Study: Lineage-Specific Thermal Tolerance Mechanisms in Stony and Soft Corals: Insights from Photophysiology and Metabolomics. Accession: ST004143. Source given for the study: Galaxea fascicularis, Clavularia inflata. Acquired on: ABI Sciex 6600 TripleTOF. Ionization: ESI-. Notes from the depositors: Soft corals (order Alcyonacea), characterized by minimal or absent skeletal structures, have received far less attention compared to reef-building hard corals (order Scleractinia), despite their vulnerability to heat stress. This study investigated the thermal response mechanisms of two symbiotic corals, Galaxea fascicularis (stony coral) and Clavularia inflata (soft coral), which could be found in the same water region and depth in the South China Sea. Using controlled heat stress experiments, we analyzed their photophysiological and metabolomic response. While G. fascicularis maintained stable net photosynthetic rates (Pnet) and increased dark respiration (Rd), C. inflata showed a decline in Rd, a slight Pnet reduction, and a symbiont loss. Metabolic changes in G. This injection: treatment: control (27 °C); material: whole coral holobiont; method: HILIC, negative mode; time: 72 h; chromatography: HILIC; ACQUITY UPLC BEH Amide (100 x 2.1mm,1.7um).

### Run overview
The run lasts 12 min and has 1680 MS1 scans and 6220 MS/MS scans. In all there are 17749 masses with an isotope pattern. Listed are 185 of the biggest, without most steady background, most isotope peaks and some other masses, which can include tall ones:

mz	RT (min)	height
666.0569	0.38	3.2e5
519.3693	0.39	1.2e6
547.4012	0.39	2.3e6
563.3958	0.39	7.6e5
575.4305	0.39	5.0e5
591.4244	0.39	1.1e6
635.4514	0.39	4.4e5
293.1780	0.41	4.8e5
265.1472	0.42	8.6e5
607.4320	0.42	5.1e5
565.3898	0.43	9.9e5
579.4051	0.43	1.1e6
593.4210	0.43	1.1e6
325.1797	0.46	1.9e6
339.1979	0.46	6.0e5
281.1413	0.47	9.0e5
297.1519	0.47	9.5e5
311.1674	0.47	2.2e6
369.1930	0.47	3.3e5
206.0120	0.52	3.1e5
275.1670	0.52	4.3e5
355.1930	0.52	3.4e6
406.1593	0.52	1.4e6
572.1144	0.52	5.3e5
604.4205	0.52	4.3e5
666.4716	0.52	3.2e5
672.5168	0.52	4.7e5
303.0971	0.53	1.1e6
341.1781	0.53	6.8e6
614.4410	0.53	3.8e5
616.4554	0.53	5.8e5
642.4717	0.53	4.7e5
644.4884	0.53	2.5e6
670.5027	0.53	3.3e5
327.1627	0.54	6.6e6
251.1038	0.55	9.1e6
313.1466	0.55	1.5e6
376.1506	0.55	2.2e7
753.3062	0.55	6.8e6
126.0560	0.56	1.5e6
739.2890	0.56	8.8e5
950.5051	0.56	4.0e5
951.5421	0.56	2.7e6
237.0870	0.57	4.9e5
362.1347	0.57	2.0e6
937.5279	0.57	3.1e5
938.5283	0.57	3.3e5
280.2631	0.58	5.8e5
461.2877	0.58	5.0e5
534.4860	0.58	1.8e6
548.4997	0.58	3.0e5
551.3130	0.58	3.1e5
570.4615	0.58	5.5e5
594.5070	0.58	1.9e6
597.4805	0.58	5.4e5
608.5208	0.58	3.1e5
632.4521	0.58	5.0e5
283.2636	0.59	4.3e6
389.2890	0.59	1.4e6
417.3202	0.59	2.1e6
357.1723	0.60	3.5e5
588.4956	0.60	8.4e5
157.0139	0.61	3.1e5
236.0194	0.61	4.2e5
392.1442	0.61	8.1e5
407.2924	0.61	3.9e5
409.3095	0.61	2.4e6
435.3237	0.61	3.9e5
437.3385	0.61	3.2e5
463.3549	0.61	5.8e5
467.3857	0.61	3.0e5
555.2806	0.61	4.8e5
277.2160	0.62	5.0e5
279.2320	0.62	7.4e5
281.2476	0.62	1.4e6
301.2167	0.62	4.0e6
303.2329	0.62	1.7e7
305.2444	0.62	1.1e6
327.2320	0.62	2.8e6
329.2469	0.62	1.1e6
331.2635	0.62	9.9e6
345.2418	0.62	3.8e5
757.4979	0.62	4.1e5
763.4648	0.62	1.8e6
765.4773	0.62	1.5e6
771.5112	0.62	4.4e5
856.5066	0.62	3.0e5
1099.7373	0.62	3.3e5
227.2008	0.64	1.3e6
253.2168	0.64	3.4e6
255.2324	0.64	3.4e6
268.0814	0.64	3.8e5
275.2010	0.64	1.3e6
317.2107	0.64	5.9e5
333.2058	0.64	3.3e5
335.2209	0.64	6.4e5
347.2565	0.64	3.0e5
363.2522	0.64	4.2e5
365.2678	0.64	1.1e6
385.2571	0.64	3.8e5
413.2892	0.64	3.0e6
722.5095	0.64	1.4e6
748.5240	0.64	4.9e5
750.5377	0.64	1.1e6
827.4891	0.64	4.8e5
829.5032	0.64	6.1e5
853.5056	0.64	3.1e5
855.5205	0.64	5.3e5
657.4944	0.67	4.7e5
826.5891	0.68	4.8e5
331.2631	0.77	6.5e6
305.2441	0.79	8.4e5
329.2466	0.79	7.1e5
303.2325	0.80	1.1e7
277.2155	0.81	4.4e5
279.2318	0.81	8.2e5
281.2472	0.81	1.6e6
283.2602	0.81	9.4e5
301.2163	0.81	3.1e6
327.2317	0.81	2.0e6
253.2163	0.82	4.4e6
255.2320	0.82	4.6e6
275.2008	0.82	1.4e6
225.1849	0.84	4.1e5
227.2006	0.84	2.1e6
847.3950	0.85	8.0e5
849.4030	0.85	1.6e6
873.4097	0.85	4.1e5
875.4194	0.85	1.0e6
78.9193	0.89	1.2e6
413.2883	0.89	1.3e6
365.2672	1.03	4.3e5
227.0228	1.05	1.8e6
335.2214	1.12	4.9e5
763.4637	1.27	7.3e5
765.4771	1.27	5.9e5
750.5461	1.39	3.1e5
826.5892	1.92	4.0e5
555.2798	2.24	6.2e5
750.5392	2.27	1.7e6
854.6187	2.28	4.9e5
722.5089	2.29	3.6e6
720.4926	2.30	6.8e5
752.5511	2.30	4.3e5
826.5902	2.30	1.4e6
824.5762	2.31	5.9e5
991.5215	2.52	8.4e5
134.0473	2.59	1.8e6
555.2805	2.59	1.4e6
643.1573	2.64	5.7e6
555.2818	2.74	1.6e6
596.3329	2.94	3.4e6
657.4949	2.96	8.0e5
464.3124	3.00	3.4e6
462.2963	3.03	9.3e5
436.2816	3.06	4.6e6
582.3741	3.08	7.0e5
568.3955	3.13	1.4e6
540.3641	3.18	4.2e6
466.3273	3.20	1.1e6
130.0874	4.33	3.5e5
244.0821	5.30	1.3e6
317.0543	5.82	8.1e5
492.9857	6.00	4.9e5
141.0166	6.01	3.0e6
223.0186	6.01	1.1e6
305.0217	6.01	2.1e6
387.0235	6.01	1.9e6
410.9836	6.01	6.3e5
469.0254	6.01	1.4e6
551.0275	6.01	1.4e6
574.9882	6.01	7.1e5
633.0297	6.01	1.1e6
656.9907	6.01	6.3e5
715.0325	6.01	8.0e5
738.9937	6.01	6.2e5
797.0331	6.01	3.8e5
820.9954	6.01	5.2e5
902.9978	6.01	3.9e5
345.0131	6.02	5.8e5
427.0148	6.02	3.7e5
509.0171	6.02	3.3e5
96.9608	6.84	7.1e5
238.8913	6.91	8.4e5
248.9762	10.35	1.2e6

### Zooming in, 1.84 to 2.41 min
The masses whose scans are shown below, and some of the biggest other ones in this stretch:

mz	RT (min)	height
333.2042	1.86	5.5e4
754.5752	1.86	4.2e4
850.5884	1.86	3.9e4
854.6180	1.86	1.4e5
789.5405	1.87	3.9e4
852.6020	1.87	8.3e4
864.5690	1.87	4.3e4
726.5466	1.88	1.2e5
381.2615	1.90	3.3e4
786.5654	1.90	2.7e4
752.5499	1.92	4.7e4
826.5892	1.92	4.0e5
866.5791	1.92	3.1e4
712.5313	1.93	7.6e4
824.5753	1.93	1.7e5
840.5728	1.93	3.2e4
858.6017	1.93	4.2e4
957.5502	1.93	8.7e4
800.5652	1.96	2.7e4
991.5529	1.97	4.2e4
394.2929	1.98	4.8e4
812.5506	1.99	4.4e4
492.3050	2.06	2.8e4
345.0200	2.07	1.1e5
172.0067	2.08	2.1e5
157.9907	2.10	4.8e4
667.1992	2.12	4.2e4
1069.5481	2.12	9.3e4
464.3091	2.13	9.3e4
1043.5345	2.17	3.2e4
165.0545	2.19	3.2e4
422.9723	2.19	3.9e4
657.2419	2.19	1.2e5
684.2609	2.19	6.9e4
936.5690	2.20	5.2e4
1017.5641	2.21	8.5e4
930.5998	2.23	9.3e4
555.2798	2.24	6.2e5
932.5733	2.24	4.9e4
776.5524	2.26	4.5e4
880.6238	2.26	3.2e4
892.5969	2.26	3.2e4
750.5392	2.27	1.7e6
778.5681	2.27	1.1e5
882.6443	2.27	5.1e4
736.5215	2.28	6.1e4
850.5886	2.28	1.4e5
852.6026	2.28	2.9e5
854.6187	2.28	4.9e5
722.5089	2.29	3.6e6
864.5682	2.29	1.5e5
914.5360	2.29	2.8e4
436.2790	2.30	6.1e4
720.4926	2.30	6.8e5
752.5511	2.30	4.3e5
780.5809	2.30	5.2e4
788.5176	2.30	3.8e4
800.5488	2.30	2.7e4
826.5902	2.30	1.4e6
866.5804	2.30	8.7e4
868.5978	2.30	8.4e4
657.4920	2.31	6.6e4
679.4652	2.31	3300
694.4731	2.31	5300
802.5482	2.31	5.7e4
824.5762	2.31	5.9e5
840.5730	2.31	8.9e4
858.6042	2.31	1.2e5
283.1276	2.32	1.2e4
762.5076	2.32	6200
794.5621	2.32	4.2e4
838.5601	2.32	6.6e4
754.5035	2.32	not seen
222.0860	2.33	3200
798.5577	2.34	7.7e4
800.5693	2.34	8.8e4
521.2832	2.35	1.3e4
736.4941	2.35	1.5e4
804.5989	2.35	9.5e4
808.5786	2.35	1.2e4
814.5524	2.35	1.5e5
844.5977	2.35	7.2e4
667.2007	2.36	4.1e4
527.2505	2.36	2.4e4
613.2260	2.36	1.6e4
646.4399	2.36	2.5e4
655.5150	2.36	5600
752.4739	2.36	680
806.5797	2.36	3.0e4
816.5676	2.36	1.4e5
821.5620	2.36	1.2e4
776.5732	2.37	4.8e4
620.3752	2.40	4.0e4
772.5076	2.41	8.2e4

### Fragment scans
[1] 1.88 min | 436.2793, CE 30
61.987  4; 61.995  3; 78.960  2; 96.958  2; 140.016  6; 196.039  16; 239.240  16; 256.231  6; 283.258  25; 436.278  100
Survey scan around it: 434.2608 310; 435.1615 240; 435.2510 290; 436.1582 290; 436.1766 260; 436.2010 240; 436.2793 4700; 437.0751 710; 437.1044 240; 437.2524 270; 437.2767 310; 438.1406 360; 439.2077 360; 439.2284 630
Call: Ion formula probably C21H43NO6P-.
Peaks:
- m/z 78.960 O3P-
- m/z 239.240 C16H31O- (C5H12NO5P lost)
- m/z 436.278 precursor

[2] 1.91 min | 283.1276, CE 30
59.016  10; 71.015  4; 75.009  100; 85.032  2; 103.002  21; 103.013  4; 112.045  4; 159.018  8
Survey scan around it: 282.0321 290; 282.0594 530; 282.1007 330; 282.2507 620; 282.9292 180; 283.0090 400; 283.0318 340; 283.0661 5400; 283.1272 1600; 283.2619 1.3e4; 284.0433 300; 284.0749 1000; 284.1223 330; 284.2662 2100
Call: Low-mass fragments fit 103.002 C3H3O4-, 75.009 C2H3O3-. Ranked ion formulas (unconfirmed): C13H19N2O5- 0.49. The spectrum may be mixed.

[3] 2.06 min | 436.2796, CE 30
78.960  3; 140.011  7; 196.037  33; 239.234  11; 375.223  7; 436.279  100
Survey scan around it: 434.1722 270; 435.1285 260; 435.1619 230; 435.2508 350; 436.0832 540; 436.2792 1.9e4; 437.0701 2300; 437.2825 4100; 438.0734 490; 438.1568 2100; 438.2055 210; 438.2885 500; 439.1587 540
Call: Composition C21H43NO6P-; not identified further. Likely class: Glycerophospholipids.
Peaks:
- m/z 78.960 O3P-
- m/z 140.011 C2H7NO4P-
- m/z 196.037 C5H11NO5P-
- m/z 436.279 precursor

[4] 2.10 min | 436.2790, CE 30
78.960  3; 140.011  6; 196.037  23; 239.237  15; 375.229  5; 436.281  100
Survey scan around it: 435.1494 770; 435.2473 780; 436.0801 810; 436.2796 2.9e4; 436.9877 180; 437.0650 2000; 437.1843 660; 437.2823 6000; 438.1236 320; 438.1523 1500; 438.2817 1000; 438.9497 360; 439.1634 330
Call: Composition C21H43NO6P-; not identified further. Likely class: Glycerophospholipids.
Peaks:
- m/z 78.960 O3P-
- m/z 140.011 C2H7NO4P-
- m/z 196.037 C5H11NO5P-
- m/z 239.237 C16H31O- (C5H12NO5P lost)
- m/z 375.229 C19H36O5P- (C2H7NO lost)
- m/z 436.281 precursor

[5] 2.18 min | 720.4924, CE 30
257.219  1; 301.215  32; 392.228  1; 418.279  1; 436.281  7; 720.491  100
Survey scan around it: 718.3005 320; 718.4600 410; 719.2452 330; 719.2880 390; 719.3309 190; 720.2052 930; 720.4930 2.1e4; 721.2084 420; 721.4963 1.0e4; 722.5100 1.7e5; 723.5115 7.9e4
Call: A weak lead: PE O-36:6, C41H72NO7P, [M-H]-.
Peaks:
- m/z 301.215 C20H29O2-
- m/z 436.281 C21H43NO6P-
- m/z 720.491 precursor

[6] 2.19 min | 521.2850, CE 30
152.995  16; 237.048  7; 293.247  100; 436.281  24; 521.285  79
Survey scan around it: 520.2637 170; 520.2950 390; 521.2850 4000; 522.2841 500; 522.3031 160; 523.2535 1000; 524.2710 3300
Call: A weak lead: LPG 19:2, C25H47O9P, [M-H]-.
Peaks:
- m/z 152.995 C3H6O5P-
- m/z 293.247 C19H33O2-
- m/z 521.285 precursor

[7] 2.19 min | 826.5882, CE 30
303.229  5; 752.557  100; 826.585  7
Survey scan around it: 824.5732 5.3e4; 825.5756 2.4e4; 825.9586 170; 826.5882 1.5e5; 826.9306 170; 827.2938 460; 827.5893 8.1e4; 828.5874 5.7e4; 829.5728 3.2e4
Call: Lipid PC O-36:4 (C44H82NO7P, [M+CH3COO]-); chains and positions are not fixed.
Peaks:
- m/z 303.229 C20H31O2-
- m/z 752.557 C43H79NO7P- (C3H6O2 lost)
- m/z 826.585 precursor

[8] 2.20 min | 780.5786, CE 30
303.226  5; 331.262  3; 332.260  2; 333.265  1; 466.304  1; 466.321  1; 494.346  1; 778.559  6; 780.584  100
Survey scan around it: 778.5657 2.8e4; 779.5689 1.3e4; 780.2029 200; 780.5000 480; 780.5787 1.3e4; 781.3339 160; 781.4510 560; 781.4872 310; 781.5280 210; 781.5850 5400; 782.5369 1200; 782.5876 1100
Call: Ion formula probably C45H81NO7P-. Likely class: Glycerophospholipids. The selected precursor is its M+2 isotope peak.

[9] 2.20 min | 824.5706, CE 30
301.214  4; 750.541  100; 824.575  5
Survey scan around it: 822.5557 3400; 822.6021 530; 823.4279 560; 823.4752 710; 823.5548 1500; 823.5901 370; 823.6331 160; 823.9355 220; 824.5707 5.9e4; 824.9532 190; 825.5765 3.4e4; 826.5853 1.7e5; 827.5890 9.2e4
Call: Composition C46H83NO9P-; not identified further. Likely class: Glycerophospholipids.
Peaks:
- m/z 750.541 C43H77NO7P- (C3H6O2 lost)
- m/z 824.575 precursor

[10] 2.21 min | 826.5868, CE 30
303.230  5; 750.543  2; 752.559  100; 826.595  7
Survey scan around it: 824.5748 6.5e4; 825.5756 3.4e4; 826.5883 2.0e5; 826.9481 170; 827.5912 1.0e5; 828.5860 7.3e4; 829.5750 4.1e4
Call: Composition C46H85NO9P-; not identified further. Likely class: Glycerophospholipids.
Peaks:
- m/z 303.230 C20H31O2-
- m/z 826.595 precursor

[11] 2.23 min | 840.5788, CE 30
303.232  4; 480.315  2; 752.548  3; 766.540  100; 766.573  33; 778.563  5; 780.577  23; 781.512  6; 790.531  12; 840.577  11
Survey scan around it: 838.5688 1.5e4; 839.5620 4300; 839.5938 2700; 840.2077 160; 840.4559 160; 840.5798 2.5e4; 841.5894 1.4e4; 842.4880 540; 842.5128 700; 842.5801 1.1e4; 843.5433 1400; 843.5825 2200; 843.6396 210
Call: Ion formula probably C46H83NO10P-. Likely class: Glycerophospholipids. A better scan would help confirm this.
Peaks:
- m/z 303.232 C20H31O2-
- m/z 766.573 C44H81NO7P- (C2H2O3 lost)
- m/z 790.531 C45H77NO8P-
- m/z 840.577 precursor

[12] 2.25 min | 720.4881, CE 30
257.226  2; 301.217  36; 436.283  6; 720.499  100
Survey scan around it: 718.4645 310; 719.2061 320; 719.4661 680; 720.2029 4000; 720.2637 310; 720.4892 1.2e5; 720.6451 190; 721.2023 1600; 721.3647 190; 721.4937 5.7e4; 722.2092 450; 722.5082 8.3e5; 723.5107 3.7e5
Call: A weak lead: PE O-36:6, C41H72NO7P, [M-H]-.
Peaks:
- m/z 257.226 C19H29-
- m/z 301.217 C20H29O2-
- m/z 436.283 C21H43NO6P-
- m/z 720.499 precursor

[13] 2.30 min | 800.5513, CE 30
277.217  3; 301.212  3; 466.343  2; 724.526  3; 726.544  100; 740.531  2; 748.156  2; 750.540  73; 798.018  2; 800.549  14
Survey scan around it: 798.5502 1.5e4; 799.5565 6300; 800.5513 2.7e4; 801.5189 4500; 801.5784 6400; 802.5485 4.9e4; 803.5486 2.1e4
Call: Likely the lipid PE O-40:5 (C45H82NO7P, [M+Na-2H]-). This ion alone may not settle the call.

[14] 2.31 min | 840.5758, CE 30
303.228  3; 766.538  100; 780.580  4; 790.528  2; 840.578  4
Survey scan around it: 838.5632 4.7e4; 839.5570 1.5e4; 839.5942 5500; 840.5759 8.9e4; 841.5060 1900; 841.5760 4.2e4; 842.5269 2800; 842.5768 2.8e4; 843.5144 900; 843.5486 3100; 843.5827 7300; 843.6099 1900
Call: Ion C46H83NO10P-, likely [M+CH3COO]- of C44H80NO8P; structure open. Likely class: Glycerophospholipids. A better scan would help confirm this.

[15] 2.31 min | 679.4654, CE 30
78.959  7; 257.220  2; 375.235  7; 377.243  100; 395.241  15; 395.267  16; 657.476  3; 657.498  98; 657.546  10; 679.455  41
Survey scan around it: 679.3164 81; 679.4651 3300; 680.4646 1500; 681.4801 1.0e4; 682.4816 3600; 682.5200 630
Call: A weak lead: PA O-36:5, C39H69O7P, [M-H]-.
Peaks:
- m/z 78.959 O3P-
- m/z 377.243 C19H38O5P-
- m/z 395.267 C23H40O3P-

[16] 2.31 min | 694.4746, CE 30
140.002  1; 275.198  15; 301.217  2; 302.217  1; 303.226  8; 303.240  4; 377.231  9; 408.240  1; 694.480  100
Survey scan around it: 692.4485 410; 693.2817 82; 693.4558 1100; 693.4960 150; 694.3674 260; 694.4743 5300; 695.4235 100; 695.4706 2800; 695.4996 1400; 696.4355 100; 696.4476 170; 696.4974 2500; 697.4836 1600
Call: Ion C39H69NO7P-, likely [M-H]- of C39H70NO7P; structure open. A better scan would help confirm this.
Peaks:
- m/z 275.198 C18H27O2-
- m/z 301.217 C20H29O2-
- m/z 694.480 precursor

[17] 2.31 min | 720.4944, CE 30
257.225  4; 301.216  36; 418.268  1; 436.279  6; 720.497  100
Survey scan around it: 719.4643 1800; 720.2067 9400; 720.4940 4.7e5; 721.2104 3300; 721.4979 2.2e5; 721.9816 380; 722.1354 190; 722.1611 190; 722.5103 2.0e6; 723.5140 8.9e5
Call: A weak lead: PE O-36:6, C41H72NO7P, [M-H]-.
Peaks:
- m/z 257.225 C19H29-
- m/z 301.216 C20H29O2-
- m/z 436.279 C21H43NO6P-
- m/z 720.497 precursor

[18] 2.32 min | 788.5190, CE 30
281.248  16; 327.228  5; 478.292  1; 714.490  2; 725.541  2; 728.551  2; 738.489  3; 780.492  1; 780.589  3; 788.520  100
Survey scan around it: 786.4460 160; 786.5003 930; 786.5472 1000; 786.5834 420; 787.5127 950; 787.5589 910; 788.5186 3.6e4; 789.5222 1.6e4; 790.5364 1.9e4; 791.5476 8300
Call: Lipid PE 40:7 (C45H76NO8P, [M-H]-); chains and positions are not fixed.
Peaks:
- m/z 281.248 C18H33O2-
- m/z 327.228 C15H36O5P-
- m/z 788.520 precursor

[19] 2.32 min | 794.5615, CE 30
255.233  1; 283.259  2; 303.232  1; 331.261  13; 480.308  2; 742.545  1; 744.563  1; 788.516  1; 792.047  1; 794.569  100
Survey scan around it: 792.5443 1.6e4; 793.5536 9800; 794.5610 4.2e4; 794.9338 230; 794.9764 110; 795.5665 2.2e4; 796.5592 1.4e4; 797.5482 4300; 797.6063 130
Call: Ion C45H81NO8P-, likely [M-H]- of C45H82NO8P; structure open. Likely class: Glycerophospholipids.
Peaks:
- m/z 255.233 C16H31O2-
- m/z 303.232 C20H31O2-
- m/z 331.261 C22H35O2-
- m/z 480.308 C23H47NO7P-
- m/z 794.569 precursor

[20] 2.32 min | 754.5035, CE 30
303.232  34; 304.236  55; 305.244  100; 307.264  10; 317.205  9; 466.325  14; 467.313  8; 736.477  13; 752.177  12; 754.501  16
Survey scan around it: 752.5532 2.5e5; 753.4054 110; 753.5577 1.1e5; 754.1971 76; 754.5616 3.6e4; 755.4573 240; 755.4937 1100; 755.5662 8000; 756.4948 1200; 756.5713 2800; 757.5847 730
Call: Ion formula probably C41H73NO9P-. A better scan would help confirm this.

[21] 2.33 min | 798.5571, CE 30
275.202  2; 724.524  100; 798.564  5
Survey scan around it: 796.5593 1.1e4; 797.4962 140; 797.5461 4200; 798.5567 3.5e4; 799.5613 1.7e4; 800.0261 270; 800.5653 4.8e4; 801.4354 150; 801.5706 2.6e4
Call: Ion formula probably C42H82NNaO9P-. This ion alone may not settle the call.

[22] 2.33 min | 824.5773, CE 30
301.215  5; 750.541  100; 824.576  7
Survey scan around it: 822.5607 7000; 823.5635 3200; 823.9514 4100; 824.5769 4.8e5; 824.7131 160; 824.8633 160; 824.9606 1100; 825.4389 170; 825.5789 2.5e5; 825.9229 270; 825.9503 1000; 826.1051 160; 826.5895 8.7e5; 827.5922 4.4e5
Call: Appears at about the same time as scan 13, and the two masses fit one molecule, C45H82NO7P, as [M+Na-2H]- there and [M+HCOO]- here. Without that clue: A weak lead: PC O-36:5, C44H80NO7P, [M+CH3COO]-.
Peaks:
- m/z 301.215 C20H29O2-
- m/z 750.541 C43H77NO7P- (C3H6O2 lost)
- m/z 824.576 precursor

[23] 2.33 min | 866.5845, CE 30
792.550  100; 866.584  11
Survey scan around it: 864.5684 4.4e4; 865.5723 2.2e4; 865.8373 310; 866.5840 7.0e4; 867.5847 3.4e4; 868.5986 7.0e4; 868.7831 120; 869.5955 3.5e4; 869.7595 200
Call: Ion formula probably C48H83NO10P-. The selected precursor is its M+2 isotope peak.

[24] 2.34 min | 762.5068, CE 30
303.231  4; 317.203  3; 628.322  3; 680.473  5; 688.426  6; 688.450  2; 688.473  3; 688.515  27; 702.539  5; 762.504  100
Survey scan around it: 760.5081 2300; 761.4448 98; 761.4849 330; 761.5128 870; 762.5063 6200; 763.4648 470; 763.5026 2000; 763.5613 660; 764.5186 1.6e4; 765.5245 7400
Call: Ion formula probably C43H73NO8P-.

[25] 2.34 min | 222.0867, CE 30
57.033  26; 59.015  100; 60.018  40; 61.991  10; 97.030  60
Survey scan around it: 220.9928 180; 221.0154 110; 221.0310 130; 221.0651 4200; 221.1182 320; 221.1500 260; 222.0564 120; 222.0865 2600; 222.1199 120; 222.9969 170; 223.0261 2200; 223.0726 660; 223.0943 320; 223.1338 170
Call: Ion formula probably C10H12N3O3-. This ion alone may not settle the call.
Peaks:
- m/z 59.015 C2H3O2- (C8H9N3O lost)
- m/z 97.030 C5H5O2- (C5H7N3O lost)

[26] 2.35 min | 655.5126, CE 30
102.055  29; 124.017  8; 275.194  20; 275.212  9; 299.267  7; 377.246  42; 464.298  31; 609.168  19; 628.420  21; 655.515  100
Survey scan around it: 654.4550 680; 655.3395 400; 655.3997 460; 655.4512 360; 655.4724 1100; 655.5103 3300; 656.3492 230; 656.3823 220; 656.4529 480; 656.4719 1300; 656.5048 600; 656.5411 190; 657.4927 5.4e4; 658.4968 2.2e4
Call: Low-mass fragments fit 102.055 C4H8NO2-.

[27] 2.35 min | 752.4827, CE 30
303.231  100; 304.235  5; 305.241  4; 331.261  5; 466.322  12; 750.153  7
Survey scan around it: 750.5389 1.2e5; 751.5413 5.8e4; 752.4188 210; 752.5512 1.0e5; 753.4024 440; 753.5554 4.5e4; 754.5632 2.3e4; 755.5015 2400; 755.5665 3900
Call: Likely the lipid PS O-35:5 (C41H72NO9P, [M-H]-).
Peaks:
- m/z 303.231 C20H31O2-
- m/z 331.261 C22H35O2-

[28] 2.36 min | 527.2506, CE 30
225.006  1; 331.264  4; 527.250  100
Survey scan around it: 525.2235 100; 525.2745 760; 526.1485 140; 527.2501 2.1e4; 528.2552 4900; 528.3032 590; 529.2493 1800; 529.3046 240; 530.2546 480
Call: A weak lead: SQMG 14:0, C23H44O11S, [M-H]-. A better scan would help confirm this.
Peaks:
- m/z 225.006 C6H9O7S-
- m/z 527.250 precursor

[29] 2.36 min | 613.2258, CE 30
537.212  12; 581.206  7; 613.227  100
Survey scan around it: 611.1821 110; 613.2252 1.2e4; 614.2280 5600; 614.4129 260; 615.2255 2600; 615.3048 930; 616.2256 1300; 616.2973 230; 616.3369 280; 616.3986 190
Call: Ion formula probably C32H37O12-.
Peaks:
- m/z 537.212 C30H33O9- (C2H4O3 lost)
- m/z 581.206 C31H33O11- (CH4O lost)
- m/z 613.227 precursor

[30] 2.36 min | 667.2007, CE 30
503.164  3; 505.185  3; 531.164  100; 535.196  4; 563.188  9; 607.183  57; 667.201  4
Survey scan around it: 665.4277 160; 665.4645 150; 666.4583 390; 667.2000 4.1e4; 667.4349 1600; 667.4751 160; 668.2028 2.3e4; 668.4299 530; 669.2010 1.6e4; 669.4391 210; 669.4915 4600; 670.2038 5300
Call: Ion formula probably C34H35O14-.
Peaks:
- m/z 531.164 C30H27O9- (C4H8O5 lost)
- m/z 563.188 C31H31O10- (C3H4O4 lost)
- m/z 607.183 C32H31O12- (C2H4O2 lost)
- m/z 667.201 precursor

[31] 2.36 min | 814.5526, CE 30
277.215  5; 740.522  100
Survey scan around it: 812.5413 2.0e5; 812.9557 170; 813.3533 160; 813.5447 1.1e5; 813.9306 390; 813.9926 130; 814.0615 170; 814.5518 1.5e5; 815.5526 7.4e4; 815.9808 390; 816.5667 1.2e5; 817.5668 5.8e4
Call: Ion C44H81NO10P-, likely [M+CH3COO]- of C42H78NO8P; structure open.
Peaks:
- m/z 277.215 C18H29O2-

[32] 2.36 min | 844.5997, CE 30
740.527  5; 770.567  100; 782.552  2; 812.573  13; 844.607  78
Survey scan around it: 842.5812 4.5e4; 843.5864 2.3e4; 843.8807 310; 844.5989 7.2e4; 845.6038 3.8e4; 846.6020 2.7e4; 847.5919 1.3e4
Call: Likely the lipid PC 36:2 (C44H84NO8P, [M+CH3COO]-).
Peaks:
- m/z 770.567 C43H81NO8P- (C3H6O2 lost)
- m/z 812.573 C45H83NO9P- (CH4O lost)
- m/z 844.607 precursor

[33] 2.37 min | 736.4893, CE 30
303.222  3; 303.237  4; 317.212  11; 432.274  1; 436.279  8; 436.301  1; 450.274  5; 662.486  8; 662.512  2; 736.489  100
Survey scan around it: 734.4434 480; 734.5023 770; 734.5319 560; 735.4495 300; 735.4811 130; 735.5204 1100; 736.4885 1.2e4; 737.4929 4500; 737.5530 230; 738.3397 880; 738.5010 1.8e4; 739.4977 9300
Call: Ion C41H71NO8P-, likely [M-H]- of C41H72NO8P; structure open.
Peaks:
- m/z 317.212 C20H29O3-
- m/z 436.279 C21H43NO6P-
- m/z 450.274 C25H41NO4P-
- m/z 662.486 C39H69NO5P- (C2H2O3 lost)
- m/z 736.489 precursor

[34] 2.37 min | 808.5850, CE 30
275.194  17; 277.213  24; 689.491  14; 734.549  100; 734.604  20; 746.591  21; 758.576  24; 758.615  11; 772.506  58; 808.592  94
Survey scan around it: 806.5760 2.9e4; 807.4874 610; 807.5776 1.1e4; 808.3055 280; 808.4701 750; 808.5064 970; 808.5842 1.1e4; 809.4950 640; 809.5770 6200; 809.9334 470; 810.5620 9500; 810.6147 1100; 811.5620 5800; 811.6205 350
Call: Composition C46H83NO8P-; not identified further. This ion alone may not settle the call.

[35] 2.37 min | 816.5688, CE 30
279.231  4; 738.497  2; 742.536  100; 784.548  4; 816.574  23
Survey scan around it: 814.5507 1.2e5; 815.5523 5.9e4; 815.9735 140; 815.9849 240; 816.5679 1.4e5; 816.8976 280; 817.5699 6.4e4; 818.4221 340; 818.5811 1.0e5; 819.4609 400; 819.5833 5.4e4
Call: Lipid PC 34:2 (C42H80NO8P, [M+CH3COO]-); chains and positions are not fixed.
Peaks:
- m/z 279.231 C18H31O2-
- m/z 742.536 C41H77NO8P- (C3H6O2 lost)
- m/z 816.574 precursor

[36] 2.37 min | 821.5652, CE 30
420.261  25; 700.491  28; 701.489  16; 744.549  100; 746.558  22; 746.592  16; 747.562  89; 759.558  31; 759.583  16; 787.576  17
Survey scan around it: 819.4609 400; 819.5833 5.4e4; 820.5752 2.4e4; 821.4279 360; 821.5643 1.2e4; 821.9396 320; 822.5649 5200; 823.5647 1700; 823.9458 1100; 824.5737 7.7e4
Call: Mass differences fit H2S to 787.576, C2H2O3 to 747.562.

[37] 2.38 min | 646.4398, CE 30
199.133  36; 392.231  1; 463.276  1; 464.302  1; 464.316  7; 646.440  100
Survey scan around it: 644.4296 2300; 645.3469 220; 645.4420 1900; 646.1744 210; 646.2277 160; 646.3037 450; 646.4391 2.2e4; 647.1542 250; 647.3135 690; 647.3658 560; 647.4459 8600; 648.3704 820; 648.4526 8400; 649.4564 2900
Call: Ranked ion formulas (unconfirmed): C36H60N3O7- 0.11.

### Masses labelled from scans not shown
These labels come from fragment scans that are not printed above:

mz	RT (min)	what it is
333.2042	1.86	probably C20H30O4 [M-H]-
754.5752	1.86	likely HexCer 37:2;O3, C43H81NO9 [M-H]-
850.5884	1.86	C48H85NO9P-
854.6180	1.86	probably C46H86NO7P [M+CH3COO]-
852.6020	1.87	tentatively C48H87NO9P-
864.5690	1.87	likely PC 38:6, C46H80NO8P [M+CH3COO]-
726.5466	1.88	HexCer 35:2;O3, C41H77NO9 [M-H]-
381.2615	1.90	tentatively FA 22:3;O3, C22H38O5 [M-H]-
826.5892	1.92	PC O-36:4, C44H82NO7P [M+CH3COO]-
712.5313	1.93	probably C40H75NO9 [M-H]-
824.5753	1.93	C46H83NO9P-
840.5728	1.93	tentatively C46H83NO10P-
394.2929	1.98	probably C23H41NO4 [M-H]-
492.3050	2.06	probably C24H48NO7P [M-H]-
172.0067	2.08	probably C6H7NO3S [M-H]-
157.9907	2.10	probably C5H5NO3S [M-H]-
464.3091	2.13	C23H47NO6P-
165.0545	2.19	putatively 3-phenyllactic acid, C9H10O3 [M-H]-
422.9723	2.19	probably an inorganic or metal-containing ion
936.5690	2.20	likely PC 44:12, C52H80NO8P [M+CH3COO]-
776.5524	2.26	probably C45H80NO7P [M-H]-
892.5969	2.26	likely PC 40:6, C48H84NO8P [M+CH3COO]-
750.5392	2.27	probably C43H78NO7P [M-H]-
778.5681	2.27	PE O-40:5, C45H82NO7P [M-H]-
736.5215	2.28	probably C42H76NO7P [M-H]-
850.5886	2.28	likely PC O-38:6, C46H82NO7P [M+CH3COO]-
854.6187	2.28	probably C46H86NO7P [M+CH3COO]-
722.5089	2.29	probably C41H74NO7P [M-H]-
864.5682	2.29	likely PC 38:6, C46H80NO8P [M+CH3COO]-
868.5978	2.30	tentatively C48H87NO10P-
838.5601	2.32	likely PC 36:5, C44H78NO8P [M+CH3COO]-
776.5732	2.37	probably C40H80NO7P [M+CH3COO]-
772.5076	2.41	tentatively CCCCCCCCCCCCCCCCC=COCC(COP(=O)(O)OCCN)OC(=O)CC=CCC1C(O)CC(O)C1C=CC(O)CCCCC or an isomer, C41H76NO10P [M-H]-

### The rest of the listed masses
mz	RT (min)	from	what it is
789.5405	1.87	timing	probably [M+NO3]- of the molecule that gives 726.5466 (HexCer 35:2;O3)
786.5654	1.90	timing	probably [M+CH3COO]- of the molecule that gives 726.5466 (HexCer 35:2;O3)
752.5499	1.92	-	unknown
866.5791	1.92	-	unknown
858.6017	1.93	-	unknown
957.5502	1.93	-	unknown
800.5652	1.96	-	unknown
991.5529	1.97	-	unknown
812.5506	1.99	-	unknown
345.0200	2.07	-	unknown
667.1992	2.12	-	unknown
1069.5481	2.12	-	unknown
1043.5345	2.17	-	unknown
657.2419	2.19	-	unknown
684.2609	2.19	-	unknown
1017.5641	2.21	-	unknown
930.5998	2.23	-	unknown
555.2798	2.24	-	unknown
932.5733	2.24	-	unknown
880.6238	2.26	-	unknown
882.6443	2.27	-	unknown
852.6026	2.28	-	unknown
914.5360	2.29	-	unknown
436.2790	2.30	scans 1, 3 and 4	tentatively C21H43NO6P-
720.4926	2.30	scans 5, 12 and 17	tentatively PE O-36:6, C41H72NO7P [M-H]-
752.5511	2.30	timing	probably an in-source fragment of the molecule that gives 826.5902 (PC O-36:4)
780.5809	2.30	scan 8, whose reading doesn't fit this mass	unknown
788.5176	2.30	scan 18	PE 40:7, C45H76NO8P [M-H]-
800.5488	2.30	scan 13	likely PE O-40:5, C45H82NO7P [M+Na-2H]-
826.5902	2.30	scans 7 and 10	PC O-36:4, C44H82NO7P [M+CH3COO]-
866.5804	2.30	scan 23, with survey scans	probably an isotope peak of 864.5682
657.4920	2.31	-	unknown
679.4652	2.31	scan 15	tentatively PA O-36:5, C39H69O7P [M-H]-
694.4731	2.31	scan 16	probably C39H70NO7P [M-H]-
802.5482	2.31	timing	probably [M+Cl]- of the molecule that gives 826.5902 (PC O-36:4)
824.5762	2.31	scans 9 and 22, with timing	tentatively PC O-36:5, C44H80NO7P [M+CH3COO]-, though it may just be [M+HCOO]- of the molecule that gives 800.5488 (likely PE O-40:5)
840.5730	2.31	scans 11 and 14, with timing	probably [M+HCOO]- of the molecule that gives 794.5621 (C45H82NO8P)
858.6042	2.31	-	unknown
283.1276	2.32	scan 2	unknown
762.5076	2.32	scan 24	tentatively C43H73NO8P-
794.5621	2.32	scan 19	probably C45H82NO8P [M-H]-
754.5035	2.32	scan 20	tentatively C41H73NO9P- (not in the survey scan, so doubtful)
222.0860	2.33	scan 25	tentatively C10H12N3O3-
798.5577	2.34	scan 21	tentatively C42H82NNaO9P-
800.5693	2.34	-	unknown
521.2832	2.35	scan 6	tentatively LPG 19:2, C25H47O9P [M-H]-
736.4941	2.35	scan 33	probably C41H72NO8P [M-H]-
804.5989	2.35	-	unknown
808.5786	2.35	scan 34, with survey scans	probably an isotope peak of 806.5797, and not the ion that its scan alone suggests
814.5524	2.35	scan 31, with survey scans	probably an isotope peak of 812.5425, and not the ion that its scan alone suggests
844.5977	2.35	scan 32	likely PC 36:2, C44H84NO8P [M+CH3COO]-
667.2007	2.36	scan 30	tentatively C34H35O14-
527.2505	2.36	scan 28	tentatively SQMG 14:0, C23H44O11S [M-H]-
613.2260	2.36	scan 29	tentatively C32H37O12-
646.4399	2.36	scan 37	unknown
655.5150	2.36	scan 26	unknown
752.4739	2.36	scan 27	likely PS O-35:5, C41H72NO9P [M-H]-
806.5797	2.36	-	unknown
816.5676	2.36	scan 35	PC 34:2, C42H80NO8P [M+CH3COO]-
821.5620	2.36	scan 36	unknown
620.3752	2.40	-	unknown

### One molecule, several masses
- At 1.88 min, 3 masses probably come from one molecule, HexCer 35:2;O3 (C41H77NO9): 726.5466 [M-H]-, 786.5654 [M+CH3COO]- and 789.5405 [M+NO3]-.
- At 2.30 min, 3 masses probably come from one molecule, PC O-36:4 (C44H82NO7P): 826.5902 [M+CH3COO]-, 802.5482 [M+Cl]- and 752.5511 fragment.
- At 2.32 min, 2 masses probably come from one molecule, C45H82NO8P: 794.5621 [M-H]- and 840.5730 [M+HCOO]-.